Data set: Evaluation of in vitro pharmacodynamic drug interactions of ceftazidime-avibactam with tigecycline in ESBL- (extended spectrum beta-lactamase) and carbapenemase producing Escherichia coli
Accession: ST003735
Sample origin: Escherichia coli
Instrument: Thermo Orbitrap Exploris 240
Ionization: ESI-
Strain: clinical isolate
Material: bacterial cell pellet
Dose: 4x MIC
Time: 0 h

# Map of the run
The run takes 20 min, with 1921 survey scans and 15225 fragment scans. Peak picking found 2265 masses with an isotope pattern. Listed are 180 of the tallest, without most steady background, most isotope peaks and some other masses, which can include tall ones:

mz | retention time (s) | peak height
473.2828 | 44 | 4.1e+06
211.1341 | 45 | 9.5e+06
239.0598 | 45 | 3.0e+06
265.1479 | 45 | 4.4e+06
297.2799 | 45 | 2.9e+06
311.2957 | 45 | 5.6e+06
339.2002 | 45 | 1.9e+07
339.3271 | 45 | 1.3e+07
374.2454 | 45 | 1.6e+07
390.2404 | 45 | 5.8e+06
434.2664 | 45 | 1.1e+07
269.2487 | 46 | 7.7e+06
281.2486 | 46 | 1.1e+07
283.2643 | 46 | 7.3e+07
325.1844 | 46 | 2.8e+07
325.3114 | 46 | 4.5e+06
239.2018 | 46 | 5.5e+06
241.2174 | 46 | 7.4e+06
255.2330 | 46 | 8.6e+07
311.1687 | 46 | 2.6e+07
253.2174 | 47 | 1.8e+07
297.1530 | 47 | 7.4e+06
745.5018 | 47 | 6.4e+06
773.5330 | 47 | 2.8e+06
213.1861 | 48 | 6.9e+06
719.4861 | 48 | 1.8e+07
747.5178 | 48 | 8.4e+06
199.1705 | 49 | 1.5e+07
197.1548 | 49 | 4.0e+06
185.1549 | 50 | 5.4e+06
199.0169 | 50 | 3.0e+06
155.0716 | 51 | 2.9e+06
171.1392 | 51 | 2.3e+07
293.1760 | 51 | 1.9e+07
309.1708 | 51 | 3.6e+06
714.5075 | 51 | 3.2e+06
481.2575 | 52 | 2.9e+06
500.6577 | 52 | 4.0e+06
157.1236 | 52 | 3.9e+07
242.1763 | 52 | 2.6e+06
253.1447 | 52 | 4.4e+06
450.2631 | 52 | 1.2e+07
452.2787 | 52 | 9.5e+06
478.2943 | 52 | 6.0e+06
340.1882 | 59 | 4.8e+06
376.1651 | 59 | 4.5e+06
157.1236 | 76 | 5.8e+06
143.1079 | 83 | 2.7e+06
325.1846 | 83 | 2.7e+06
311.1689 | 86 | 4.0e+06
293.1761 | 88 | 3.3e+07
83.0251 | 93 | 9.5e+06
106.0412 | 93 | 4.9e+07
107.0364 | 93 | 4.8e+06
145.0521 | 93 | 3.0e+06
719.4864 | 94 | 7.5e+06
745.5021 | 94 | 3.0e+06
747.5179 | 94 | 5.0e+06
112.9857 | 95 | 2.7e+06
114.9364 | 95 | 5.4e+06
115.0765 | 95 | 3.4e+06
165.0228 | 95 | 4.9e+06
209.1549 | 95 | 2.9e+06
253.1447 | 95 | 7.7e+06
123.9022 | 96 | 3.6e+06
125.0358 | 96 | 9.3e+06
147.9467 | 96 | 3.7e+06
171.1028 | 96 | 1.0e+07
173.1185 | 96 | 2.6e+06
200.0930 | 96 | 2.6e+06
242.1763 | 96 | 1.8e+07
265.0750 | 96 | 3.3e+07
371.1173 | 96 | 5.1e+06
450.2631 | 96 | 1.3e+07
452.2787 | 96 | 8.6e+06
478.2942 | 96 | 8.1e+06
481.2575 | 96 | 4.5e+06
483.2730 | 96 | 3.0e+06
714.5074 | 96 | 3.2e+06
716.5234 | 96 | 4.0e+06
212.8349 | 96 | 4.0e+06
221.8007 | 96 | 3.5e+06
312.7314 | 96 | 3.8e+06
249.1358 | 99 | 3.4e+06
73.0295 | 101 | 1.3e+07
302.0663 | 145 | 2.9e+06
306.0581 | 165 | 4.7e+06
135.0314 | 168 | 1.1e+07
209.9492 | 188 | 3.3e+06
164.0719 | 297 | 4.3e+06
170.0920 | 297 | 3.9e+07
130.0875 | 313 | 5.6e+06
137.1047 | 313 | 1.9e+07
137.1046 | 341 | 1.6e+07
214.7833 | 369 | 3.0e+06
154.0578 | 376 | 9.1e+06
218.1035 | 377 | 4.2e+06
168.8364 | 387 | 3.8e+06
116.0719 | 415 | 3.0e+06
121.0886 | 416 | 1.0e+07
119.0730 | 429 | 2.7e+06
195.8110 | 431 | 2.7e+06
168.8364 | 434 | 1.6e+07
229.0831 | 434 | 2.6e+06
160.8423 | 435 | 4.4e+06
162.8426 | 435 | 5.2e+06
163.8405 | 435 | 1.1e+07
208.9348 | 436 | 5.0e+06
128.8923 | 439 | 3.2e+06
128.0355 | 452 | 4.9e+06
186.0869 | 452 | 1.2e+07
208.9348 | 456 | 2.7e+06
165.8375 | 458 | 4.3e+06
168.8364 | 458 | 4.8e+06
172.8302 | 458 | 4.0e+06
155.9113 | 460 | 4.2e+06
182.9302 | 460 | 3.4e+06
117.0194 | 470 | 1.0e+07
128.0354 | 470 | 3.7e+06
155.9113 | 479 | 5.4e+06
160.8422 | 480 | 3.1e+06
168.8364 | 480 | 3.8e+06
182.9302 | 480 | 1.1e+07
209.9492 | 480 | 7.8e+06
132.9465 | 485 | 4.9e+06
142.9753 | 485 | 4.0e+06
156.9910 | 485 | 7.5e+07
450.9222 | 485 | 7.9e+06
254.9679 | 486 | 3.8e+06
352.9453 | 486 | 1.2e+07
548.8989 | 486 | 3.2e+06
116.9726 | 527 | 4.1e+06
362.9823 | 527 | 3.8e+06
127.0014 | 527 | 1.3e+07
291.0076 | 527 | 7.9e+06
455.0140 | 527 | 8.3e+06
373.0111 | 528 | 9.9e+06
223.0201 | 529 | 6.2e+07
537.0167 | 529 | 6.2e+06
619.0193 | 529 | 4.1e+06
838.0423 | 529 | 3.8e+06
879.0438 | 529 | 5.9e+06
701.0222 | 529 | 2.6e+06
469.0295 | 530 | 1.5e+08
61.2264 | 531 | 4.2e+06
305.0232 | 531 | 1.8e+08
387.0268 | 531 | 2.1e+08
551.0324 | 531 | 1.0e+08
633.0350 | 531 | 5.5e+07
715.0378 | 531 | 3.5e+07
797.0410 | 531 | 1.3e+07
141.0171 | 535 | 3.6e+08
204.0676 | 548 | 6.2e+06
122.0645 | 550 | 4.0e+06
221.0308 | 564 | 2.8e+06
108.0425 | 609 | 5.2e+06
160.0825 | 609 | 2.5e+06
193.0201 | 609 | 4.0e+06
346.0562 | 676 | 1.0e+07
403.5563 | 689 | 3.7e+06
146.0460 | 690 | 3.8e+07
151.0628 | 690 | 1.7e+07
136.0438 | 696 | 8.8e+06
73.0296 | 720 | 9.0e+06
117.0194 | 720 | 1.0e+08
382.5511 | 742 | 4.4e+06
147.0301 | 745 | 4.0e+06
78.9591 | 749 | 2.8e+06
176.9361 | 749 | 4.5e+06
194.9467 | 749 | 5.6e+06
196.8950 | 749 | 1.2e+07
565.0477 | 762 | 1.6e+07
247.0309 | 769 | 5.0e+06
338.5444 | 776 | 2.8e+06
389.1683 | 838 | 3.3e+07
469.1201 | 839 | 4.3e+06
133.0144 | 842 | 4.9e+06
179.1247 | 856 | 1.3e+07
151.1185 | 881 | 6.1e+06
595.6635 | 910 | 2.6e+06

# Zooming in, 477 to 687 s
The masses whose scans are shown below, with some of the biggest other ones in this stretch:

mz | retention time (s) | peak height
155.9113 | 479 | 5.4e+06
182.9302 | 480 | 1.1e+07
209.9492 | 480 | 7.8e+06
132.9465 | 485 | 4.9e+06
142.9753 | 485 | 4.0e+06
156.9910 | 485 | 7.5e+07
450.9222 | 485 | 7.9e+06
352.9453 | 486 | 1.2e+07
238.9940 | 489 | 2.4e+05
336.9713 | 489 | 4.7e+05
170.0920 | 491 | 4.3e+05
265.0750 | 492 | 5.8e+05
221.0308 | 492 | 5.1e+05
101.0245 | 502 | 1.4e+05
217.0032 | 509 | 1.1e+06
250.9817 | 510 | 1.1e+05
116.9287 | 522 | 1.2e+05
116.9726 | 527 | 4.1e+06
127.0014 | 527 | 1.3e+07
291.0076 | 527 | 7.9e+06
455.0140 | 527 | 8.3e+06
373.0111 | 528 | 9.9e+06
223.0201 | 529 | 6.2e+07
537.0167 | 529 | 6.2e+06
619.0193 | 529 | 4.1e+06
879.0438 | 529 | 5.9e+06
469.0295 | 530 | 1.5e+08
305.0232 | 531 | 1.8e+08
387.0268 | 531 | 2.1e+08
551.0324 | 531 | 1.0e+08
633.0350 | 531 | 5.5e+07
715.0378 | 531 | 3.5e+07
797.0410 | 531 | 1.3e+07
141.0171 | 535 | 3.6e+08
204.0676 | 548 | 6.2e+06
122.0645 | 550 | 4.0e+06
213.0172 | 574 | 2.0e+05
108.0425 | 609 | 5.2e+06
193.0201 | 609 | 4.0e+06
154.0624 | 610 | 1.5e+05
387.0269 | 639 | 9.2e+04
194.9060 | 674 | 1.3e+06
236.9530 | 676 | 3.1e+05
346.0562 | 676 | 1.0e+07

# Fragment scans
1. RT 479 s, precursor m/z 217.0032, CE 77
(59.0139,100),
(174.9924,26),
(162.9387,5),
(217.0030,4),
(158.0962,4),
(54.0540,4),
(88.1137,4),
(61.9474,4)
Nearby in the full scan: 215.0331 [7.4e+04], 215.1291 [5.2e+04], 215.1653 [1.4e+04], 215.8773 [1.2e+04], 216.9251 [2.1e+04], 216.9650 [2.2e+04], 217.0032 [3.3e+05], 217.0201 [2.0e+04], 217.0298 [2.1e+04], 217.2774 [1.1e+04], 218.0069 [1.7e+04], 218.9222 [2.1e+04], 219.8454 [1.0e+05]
Neutral losses: C2H2O to 174.9924.

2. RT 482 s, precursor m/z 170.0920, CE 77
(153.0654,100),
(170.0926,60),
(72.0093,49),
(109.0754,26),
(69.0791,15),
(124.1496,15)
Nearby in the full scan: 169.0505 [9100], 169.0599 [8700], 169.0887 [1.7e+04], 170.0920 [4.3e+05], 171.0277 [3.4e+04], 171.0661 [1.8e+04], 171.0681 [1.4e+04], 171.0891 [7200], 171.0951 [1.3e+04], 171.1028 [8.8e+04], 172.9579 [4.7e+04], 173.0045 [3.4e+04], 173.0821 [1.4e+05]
Neutral losses: NH3 to 153.0654.

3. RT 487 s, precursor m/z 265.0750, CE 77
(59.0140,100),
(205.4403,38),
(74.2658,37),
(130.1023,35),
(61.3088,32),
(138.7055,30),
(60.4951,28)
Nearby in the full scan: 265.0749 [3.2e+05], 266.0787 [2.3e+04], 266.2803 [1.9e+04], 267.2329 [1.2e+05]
Tentative composition C10H17O6S-. This scan alone may not settle the call. Much of the strong signal is not assigned to this ion.

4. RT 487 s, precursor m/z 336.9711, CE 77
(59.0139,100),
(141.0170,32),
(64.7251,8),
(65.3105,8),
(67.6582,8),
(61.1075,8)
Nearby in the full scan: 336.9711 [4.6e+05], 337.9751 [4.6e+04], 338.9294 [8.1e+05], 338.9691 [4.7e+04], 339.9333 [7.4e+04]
Probably not a sample metabolite as such: salt cluster ion, C8H12O8NaK2-.

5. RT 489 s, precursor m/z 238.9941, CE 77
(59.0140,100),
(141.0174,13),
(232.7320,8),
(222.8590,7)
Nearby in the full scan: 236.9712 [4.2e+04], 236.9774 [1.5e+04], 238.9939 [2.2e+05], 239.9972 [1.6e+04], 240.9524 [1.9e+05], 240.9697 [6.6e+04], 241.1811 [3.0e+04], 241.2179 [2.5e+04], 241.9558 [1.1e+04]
Probably not a sample metabolite as such: salt cluster ion, C4H9O8PNa-. This scan alone may not settle the call.

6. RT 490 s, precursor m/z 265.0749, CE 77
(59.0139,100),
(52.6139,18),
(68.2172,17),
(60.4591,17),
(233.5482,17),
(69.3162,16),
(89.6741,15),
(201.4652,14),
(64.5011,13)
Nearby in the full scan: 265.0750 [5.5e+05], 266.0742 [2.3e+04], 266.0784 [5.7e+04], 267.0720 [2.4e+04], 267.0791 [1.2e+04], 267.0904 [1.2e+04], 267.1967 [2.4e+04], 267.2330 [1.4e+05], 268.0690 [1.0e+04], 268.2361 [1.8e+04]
Tentative composition C10H17O6S-. This scan alone may not settle the call. Much of the strong signal is not assigned to this ion.

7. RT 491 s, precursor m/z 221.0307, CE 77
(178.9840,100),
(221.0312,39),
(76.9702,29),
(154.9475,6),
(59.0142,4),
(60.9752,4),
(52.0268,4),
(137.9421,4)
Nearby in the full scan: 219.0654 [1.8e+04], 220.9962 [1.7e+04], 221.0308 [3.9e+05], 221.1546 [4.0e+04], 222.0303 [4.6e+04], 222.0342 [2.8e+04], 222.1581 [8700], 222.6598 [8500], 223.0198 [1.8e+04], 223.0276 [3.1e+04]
Reads as inorganic or metal-containing ion.

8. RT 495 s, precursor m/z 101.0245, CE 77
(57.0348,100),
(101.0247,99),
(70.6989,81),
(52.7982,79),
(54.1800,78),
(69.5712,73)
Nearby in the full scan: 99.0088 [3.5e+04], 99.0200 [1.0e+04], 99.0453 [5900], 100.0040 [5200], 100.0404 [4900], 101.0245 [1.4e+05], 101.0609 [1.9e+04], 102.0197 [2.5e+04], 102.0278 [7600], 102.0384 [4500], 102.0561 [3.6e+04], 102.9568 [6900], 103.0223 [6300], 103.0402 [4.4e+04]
Ion formula C4H5O3-; adduct and structure open. This scan alone may not settle the call. Much of the strong signal is not assigned to this ion.

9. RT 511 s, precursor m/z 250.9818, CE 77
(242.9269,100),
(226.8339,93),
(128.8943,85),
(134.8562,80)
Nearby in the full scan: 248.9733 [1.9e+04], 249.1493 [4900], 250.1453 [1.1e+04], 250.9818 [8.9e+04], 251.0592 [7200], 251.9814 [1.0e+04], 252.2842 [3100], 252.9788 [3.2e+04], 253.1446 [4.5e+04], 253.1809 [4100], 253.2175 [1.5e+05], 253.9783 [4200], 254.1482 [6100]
Reads as inorganic or metal-containing ion.

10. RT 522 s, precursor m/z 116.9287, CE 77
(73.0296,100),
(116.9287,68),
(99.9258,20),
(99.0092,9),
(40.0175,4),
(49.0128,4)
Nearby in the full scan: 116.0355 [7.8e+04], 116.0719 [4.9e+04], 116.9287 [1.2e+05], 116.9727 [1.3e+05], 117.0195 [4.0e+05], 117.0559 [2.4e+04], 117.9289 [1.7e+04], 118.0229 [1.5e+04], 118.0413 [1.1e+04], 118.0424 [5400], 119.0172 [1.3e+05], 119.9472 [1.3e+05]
Not annotated. The spectrum may be mixed.

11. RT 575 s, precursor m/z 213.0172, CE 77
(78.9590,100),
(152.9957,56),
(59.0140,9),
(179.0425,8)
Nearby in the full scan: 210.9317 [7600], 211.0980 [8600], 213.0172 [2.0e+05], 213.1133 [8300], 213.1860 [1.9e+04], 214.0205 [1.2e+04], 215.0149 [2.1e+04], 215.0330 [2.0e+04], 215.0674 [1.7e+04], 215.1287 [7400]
Ion formula C5H10O7P-; adduct and structure open. Likely class: Glycerophospholipids.
Assigned peaks: 59.0140 C2H3O2- | 78.9590 O3P- | 152.9957 C3H6O5P- (C2H4O2 lost)

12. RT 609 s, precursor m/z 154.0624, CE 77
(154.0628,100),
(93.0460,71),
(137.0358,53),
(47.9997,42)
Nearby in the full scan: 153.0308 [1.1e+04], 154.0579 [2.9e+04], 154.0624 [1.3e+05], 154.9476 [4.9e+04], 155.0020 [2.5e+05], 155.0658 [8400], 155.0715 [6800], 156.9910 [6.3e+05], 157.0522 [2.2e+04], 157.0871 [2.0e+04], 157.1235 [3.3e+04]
Ion formula C6H8N3O2-; adduct and structure open. Likely class: Carboxylic acids and derivatives.
Assigned peaks: 47.9997 C4-• | 93.0460 C5H5N2- (CH3NO2 lost) | 137.0358 C6H5N2O2- (NH3 lost) | 154.0628 C6H8N3O2- (precursor)

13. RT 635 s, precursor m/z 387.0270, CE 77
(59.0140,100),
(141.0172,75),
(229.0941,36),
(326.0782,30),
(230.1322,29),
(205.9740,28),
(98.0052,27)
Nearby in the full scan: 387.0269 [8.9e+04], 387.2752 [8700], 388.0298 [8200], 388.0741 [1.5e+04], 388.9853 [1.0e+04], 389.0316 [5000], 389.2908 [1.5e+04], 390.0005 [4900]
Probably not a sample metabolite as such: salt cluster ion, C10H15O10Na4-. This scan alone may not settle the call.

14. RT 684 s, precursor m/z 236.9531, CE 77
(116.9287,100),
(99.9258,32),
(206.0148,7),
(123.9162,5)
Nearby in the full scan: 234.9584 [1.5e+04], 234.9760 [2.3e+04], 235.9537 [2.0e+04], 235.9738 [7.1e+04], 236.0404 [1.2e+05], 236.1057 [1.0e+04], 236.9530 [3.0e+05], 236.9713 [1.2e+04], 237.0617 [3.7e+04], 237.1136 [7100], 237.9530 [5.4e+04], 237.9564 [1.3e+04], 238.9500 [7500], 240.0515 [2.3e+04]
Reads as inorganic or metal-containing ion.

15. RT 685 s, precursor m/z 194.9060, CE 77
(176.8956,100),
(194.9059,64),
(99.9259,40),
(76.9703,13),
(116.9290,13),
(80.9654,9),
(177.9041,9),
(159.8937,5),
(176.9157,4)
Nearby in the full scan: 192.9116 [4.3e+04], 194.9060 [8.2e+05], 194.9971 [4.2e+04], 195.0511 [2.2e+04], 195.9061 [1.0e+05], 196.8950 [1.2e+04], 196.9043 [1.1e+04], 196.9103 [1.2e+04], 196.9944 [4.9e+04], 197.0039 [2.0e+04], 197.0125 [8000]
Reads as inorganic or metal-containing ion.

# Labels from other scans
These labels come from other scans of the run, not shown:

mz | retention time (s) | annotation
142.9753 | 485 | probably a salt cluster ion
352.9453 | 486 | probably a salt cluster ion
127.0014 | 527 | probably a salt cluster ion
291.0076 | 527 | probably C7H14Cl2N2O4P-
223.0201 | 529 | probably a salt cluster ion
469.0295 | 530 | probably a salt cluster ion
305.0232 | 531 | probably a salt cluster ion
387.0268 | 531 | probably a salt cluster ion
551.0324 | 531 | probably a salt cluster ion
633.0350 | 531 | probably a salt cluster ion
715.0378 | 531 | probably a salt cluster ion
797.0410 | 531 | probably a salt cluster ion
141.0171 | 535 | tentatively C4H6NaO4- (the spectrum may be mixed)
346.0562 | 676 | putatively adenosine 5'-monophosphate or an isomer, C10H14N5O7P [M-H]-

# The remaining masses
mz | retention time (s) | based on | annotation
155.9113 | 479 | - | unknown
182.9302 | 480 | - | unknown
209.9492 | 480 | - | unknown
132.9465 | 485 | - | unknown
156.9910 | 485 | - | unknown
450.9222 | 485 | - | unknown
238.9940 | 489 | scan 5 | probably a salt cluster ion
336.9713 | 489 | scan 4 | probably a salt cluster ion
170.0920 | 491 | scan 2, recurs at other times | unknown (perhaps background, or a peak's tail)
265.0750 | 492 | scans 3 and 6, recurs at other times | tentatively C10H17O6S- (the spectrum may be mixed) (perhaps background, or a peak's tail)
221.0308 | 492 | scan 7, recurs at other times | probably an inorganic or metal-containing ion (perhaps background, or a peak's tail)
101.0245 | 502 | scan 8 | probably C4H5O3- (the spectrum may be mixed)
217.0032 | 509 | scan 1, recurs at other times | unknown (perhaps background, or a peak's tail)
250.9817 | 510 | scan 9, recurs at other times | probably an inorganic or metal-containing ion (perhaps background, or a peak's tail)
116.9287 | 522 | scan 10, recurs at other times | unknown (perhaps background, or a peak's tail)
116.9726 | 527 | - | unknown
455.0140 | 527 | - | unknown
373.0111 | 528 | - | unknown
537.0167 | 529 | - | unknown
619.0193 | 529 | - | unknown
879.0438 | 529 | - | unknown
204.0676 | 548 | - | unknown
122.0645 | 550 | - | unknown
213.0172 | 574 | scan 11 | C5H10O7P-
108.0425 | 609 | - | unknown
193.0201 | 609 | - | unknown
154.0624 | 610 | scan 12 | C6H8N3O2-
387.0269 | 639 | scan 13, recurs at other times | probably a salt cluster ion (perhaps background, or a peak's tail)
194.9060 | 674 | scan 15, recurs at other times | probably an inorganic or metal-containing ion (perhaps background, or a peak's tail)
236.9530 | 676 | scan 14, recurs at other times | probably an inorganic or metal-containing ion (perhaps background, or a peak's tail)